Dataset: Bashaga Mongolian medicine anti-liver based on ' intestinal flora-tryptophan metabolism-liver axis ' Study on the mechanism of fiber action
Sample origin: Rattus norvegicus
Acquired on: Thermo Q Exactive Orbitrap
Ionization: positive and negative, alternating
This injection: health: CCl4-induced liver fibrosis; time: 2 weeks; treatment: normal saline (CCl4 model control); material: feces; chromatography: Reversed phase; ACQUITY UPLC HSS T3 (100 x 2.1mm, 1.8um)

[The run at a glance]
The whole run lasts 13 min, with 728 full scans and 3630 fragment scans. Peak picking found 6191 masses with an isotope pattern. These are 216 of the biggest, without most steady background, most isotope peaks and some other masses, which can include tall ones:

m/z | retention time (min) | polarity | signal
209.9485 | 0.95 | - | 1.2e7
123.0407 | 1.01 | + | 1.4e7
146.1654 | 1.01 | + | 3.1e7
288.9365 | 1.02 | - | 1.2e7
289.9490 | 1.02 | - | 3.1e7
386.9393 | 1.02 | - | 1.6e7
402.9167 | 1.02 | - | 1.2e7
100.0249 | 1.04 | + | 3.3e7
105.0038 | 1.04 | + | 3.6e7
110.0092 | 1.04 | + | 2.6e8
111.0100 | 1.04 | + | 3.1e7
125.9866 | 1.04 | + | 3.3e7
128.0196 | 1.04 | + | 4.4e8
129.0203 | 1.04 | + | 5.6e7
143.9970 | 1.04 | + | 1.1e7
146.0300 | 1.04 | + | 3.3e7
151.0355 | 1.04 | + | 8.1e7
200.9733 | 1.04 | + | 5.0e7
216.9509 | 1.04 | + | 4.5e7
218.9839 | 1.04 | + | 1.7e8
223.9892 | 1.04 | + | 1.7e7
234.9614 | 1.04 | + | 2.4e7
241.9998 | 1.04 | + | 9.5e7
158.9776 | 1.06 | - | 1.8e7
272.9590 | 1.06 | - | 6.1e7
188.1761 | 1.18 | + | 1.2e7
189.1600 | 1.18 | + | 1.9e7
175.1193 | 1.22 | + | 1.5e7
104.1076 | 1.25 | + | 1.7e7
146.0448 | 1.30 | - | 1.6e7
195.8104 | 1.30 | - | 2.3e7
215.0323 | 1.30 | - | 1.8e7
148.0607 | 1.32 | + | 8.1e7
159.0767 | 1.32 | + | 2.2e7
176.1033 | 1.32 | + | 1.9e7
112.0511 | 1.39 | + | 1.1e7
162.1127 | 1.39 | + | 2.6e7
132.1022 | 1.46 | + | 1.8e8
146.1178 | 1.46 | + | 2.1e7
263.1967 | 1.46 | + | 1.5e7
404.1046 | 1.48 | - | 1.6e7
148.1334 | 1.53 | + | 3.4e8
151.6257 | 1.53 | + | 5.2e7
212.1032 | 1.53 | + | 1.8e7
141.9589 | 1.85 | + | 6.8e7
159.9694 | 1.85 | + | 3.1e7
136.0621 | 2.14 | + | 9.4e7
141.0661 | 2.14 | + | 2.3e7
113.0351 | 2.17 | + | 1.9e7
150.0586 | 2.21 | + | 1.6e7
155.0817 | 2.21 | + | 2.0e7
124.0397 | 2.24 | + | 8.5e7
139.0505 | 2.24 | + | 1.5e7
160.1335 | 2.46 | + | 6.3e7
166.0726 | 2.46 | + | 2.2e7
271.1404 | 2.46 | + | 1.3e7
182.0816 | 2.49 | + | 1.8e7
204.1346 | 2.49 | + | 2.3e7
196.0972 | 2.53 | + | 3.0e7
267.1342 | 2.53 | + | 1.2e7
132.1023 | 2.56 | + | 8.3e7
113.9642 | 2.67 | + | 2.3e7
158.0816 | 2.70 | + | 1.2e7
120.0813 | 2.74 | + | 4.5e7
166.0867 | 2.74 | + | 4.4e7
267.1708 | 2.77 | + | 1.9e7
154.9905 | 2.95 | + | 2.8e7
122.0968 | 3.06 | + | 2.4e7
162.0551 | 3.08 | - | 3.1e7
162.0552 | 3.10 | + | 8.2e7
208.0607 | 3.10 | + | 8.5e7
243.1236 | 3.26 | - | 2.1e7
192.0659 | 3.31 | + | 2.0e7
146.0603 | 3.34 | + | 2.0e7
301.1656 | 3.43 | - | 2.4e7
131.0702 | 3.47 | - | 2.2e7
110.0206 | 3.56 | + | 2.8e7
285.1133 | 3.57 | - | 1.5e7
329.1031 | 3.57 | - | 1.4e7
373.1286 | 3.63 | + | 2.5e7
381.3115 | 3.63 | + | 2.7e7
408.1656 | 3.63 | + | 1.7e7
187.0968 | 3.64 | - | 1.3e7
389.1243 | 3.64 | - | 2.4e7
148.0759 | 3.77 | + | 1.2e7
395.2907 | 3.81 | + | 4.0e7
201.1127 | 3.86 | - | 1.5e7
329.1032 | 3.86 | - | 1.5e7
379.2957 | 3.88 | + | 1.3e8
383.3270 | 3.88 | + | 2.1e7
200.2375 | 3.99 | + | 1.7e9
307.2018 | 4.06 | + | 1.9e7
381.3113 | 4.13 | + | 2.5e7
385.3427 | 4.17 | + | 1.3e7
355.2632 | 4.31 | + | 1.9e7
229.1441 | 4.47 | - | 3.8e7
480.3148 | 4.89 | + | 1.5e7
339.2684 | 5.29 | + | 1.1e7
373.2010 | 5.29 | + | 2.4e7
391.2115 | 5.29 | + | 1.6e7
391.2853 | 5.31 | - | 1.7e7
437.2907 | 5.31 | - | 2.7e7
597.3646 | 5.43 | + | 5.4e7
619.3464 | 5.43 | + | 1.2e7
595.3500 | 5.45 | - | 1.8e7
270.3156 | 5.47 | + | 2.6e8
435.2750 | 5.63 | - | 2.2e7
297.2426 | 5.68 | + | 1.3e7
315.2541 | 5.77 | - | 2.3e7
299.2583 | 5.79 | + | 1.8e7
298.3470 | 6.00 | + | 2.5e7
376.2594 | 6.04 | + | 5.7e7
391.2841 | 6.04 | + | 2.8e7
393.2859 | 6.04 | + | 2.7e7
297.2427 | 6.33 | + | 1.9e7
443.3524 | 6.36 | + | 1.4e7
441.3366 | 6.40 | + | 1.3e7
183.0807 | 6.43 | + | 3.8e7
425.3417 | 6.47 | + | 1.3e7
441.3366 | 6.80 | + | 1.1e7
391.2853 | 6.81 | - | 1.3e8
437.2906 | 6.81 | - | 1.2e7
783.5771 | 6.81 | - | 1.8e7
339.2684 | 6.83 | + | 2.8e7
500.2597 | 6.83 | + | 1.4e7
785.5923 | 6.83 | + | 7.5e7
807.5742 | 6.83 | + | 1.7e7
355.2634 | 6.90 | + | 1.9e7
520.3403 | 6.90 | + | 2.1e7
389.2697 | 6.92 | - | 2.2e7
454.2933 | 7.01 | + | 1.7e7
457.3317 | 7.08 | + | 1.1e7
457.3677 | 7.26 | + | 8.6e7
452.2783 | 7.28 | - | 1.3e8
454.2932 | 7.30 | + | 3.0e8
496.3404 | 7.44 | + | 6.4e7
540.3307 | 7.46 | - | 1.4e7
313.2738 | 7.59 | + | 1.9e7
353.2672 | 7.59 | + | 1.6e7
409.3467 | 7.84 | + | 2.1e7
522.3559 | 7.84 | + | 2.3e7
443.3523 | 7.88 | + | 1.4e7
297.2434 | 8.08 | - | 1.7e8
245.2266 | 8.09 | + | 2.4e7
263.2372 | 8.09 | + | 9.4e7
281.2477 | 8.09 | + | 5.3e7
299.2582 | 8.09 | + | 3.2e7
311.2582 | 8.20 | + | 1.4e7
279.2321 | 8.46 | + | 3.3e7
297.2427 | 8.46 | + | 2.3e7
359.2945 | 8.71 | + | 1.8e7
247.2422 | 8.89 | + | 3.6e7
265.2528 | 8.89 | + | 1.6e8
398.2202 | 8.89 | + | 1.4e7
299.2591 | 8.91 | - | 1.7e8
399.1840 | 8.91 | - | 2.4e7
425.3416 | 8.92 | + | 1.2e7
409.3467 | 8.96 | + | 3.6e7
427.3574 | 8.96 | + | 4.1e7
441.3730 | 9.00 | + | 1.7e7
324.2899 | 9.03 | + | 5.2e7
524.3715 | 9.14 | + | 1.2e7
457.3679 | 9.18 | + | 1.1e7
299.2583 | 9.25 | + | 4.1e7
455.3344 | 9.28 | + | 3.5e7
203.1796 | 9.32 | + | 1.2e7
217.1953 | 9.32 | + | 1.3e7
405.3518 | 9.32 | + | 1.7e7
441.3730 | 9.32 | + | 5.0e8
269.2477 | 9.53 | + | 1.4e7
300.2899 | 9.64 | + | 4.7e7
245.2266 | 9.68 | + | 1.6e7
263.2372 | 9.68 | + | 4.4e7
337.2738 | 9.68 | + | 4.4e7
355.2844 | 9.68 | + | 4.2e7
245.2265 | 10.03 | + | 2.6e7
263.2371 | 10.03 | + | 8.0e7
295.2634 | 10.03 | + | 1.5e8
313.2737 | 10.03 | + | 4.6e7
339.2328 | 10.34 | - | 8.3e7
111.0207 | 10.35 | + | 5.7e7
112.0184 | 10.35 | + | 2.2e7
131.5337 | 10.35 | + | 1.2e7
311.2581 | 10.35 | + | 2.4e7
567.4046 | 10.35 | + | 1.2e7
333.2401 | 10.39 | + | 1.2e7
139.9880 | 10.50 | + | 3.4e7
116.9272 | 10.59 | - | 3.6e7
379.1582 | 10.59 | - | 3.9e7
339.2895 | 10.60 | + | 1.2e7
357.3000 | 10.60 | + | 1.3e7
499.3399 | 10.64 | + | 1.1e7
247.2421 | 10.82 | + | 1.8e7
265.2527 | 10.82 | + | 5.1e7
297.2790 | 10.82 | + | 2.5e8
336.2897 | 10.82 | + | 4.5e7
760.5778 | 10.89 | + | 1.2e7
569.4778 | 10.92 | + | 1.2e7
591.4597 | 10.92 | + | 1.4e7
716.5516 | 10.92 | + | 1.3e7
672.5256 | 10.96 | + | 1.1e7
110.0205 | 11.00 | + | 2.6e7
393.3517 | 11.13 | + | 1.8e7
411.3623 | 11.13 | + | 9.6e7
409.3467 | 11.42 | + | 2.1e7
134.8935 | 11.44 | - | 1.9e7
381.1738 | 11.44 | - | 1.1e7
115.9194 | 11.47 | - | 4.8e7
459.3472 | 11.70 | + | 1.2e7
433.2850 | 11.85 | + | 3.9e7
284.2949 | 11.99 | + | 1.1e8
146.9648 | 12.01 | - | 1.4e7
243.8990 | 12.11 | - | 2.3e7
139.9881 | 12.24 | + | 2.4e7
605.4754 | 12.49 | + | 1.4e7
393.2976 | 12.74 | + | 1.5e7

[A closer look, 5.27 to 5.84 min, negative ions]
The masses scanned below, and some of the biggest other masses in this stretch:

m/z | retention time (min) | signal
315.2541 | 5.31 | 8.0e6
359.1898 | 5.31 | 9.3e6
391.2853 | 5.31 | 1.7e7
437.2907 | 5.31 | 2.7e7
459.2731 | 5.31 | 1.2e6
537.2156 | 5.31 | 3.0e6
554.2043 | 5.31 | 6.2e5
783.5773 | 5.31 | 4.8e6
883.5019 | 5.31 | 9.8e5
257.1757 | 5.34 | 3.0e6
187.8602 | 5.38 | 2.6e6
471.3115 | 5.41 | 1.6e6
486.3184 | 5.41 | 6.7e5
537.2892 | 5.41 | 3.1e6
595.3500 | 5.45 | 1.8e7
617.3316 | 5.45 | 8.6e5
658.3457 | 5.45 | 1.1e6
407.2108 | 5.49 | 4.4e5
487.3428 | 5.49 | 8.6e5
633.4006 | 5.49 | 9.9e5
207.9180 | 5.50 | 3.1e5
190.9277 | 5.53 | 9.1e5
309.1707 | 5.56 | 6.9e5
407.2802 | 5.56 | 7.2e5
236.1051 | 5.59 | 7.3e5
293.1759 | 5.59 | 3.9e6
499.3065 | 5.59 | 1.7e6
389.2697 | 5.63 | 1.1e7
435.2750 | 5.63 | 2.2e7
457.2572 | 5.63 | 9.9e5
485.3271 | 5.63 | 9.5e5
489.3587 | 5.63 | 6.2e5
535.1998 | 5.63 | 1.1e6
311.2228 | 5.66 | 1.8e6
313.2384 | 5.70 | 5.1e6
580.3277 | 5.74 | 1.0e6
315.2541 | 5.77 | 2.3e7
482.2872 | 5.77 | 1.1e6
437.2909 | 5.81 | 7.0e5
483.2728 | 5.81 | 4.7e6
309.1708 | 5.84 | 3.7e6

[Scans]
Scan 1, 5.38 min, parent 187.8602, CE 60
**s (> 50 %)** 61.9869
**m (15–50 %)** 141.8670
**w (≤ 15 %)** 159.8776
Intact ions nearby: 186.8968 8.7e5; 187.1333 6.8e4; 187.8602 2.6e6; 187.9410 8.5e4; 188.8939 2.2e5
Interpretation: Likely inorganic or metal-containing ion.

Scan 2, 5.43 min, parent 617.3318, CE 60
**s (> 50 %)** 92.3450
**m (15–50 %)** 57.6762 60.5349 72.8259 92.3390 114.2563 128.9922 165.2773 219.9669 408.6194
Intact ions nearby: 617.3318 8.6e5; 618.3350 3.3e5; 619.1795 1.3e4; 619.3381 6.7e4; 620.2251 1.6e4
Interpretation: Ion formula probably C32H48F3O8-. This ion alone may not settle the call. Some main peaks are unassigned, so the spectrum may be mixed.

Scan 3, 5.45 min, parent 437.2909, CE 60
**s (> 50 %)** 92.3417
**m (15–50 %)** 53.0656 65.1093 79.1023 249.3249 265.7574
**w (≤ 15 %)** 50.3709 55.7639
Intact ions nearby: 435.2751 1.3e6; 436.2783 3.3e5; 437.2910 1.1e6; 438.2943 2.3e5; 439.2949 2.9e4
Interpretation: Ion formula probably C25H41O6-. Some main peaks are unassigned, so the spectrum may be mixed.

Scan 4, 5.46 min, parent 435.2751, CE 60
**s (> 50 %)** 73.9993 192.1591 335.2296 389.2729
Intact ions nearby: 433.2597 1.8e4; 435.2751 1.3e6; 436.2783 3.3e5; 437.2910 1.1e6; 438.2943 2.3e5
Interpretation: Composition C25H39O6-; not identified further. Some main peaks are unassigned, so the spectrum may be mixed.

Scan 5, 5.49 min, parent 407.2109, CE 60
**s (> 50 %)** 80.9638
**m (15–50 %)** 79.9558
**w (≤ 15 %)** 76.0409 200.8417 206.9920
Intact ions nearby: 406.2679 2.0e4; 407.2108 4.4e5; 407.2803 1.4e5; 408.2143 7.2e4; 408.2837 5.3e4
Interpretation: Ion formula probably C19H35O7S-.

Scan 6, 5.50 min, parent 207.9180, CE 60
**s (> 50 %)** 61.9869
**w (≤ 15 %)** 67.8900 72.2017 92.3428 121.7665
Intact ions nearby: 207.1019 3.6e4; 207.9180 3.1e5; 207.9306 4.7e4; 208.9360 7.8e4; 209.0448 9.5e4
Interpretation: Likely inorganic or metal-containing ion. A better scan would help confirm this.

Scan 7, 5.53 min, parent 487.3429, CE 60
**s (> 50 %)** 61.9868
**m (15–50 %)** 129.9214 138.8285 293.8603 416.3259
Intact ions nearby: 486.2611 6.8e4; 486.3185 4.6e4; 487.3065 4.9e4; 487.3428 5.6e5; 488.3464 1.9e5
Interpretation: Ion formula probably C30H47O5-. Some main peaks are unassigned, so the spectrum may be mixed.

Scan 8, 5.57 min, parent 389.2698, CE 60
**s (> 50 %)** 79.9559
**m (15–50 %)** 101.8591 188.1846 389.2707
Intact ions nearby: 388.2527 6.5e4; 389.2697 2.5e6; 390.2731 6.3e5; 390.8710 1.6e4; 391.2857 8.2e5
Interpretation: Appears at about the same time as scan 4, and the two masses fit one molecule, C24H38O4, as [M+HCOO]- there and [M-H]- here. That would make the ion C24H37O4-.

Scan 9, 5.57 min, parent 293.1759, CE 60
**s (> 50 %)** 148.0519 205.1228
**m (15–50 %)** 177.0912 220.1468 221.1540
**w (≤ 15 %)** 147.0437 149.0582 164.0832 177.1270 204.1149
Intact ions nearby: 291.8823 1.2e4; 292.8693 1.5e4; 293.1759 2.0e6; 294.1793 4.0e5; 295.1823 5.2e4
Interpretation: Composition C17H25O4-; not identified further.

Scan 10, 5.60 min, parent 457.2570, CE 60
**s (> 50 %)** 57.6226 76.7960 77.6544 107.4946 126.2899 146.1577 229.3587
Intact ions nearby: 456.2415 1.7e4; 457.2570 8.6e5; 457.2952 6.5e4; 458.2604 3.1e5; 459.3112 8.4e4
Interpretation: Elutes with scan 4, and together they fit one molecule, C24H38O4, as [M+HCOO]- there and [M-H+HCOONa]- here. That would make the ion C25H38NaO6-.

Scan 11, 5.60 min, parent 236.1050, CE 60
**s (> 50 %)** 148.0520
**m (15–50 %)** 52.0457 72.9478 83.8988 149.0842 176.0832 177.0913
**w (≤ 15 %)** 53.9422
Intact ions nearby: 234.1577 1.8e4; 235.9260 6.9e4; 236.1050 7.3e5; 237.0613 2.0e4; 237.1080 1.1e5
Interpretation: Fragments with one fitting formula: 148.0520 C7H6N3O-.

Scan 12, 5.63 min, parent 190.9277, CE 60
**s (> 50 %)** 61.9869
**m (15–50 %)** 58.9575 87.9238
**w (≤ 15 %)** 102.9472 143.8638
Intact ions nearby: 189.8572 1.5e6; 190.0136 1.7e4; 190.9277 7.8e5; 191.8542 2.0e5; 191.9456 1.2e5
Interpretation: Likely inorganic or metal-containing ion.

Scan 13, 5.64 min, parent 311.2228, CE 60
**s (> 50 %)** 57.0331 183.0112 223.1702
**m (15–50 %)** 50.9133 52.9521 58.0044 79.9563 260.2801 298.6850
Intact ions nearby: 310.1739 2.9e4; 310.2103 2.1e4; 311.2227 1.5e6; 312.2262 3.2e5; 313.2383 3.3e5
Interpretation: Ion formula probably C18H31O4-. Some main peaks are unassigned, so the spectrum may be mixed.

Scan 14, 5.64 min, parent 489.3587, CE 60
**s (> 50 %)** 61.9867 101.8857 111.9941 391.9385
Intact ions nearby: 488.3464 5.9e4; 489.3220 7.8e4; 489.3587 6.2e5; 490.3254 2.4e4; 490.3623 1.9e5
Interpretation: Ion formula probably C30H49O5-. Some main peaks are unassigned, so the spectrum may be mixed.

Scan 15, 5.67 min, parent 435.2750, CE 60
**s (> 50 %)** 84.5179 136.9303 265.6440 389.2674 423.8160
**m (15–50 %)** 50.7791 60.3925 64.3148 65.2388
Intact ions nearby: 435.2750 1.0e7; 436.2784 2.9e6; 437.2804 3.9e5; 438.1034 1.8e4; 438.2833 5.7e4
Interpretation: Ion formula probably C25H39O6-. Some main peaks are unassigned, so the spectrum may be mixed.

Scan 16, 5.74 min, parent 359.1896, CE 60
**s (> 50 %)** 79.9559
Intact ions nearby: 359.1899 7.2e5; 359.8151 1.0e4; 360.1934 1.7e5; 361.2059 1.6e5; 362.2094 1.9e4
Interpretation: Ion formula probably C18H31O5S-. This ion alone may not settle the call.

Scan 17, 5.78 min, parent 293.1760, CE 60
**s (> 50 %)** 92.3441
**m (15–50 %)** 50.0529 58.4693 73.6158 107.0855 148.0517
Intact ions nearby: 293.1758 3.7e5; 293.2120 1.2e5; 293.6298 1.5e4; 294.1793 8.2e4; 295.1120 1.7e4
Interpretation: Composition C17H25O4-; not identified further. Some main peaks are unassigned, so the spectrum may be mixed.

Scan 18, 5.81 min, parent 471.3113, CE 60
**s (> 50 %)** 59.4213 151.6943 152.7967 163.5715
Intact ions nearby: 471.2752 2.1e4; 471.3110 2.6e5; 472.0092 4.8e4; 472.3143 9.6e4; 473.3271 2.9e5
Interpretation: Ion formula probably C29H43O5-. A better scan would help confirm this. Some main peaks are unassigned, so the spectrum may be mixed.

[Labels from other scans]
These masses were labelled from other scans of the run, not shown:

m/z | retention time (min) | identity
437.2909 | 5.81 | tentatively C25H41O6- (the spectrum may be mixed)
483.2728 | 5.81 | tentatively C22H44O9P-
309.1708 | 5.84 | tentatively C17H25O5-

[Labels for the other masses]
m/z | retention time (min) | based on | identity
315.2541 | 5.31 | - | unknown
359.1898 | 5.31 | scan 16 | tentatively C18H31O5S-
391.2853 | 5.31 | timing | probably [M-H]- of the molecule that gives 437.2907 (tentatively C24H40O4)
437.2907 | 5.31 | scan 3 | tentatively C25H41O6- (the spectrum may be mixed), which with 391.2853, 459.2731 and 783.5773 fits [M+HCOO]- of C24H40O4
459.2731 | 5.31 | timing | probably [M-H+HCOONa]- of the molecule that gives 437.2907 (tentatively C24H40O4)
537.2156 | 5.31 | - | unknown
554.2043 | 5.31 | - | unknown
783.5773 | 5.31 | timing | probably [2M-H]- of the molecule that gives 437.2907 (tentatively C24H40O4)
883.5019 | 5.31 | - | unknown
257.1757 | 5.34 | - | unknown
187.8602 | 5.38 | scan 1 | probably an inorganic or metal-containing ion
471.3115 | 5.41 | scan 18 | tentatively C29H43O5- (the spectrum may be mixed)
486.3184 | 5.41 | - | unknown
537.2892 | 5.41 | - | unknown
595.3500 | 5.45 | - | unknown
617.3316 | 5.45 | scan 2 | tentatively C32H48F3O8- (the spectrum may be mixed)
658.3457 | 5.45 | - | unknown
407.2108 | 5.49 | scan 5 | tentatively C19H35O7S-
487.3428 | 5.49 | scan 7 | tentatively C30H47O5- (the spectrum may be mixed)
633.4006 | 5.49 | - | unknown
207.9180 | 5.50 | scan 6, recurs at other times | probably an inorganic or metal-containing ion (perhaps background, or a peak's tail)
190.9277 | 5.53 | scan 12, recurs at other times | probably an inorganic or metal-containing ion (perhaps background, or a peak's tail)
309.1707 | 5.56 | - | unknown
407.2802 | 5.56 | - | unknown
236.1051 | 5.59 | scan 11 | unknown
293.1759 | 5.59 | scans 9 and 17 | probably C17H25O4-
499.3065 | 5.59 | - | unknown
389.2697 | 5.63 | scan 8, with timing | probably [M-H]- of the molecule that gives 435.2750 (C24H38O4)
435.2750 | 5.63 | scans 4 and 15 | probably C25H39O6- (the spectrum may be mixed), which with 389.2697 and 457.2572 fits [M+HCOO]- of C24H38O4
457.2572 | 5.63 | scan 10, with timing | probably [M-H+HCOONa]- of the molecule that gives 435.2750 (C24H38O4)
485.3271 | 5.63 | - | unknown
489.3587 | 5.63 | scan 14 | tentatively C30H49O5- (the spectrum may be mixed)
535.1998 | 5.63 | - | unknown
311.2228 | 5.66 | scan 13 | tentatively C18H31O4- (the spectrum may be mixed)
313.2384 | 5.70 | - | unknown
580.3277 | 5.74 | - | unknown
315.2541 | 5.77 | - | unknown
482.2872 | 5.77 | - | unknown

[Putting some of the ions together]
- At 5.31 min, 4 masses probably come from one molecule, C24H40O4: 437.2907 [M+HCOO]-, 391.2853 [M-H]-, 459.2731 [M-H+HCOONa]- and 783.5773 [2M-H]-.
- At 5.63 min, 3 masses probably come from one molecule, C24H38O4: 435.2750 [M+HCOO]-, 389.2697 [M-H]- and 457.2572 [M-H+HCOONa]-.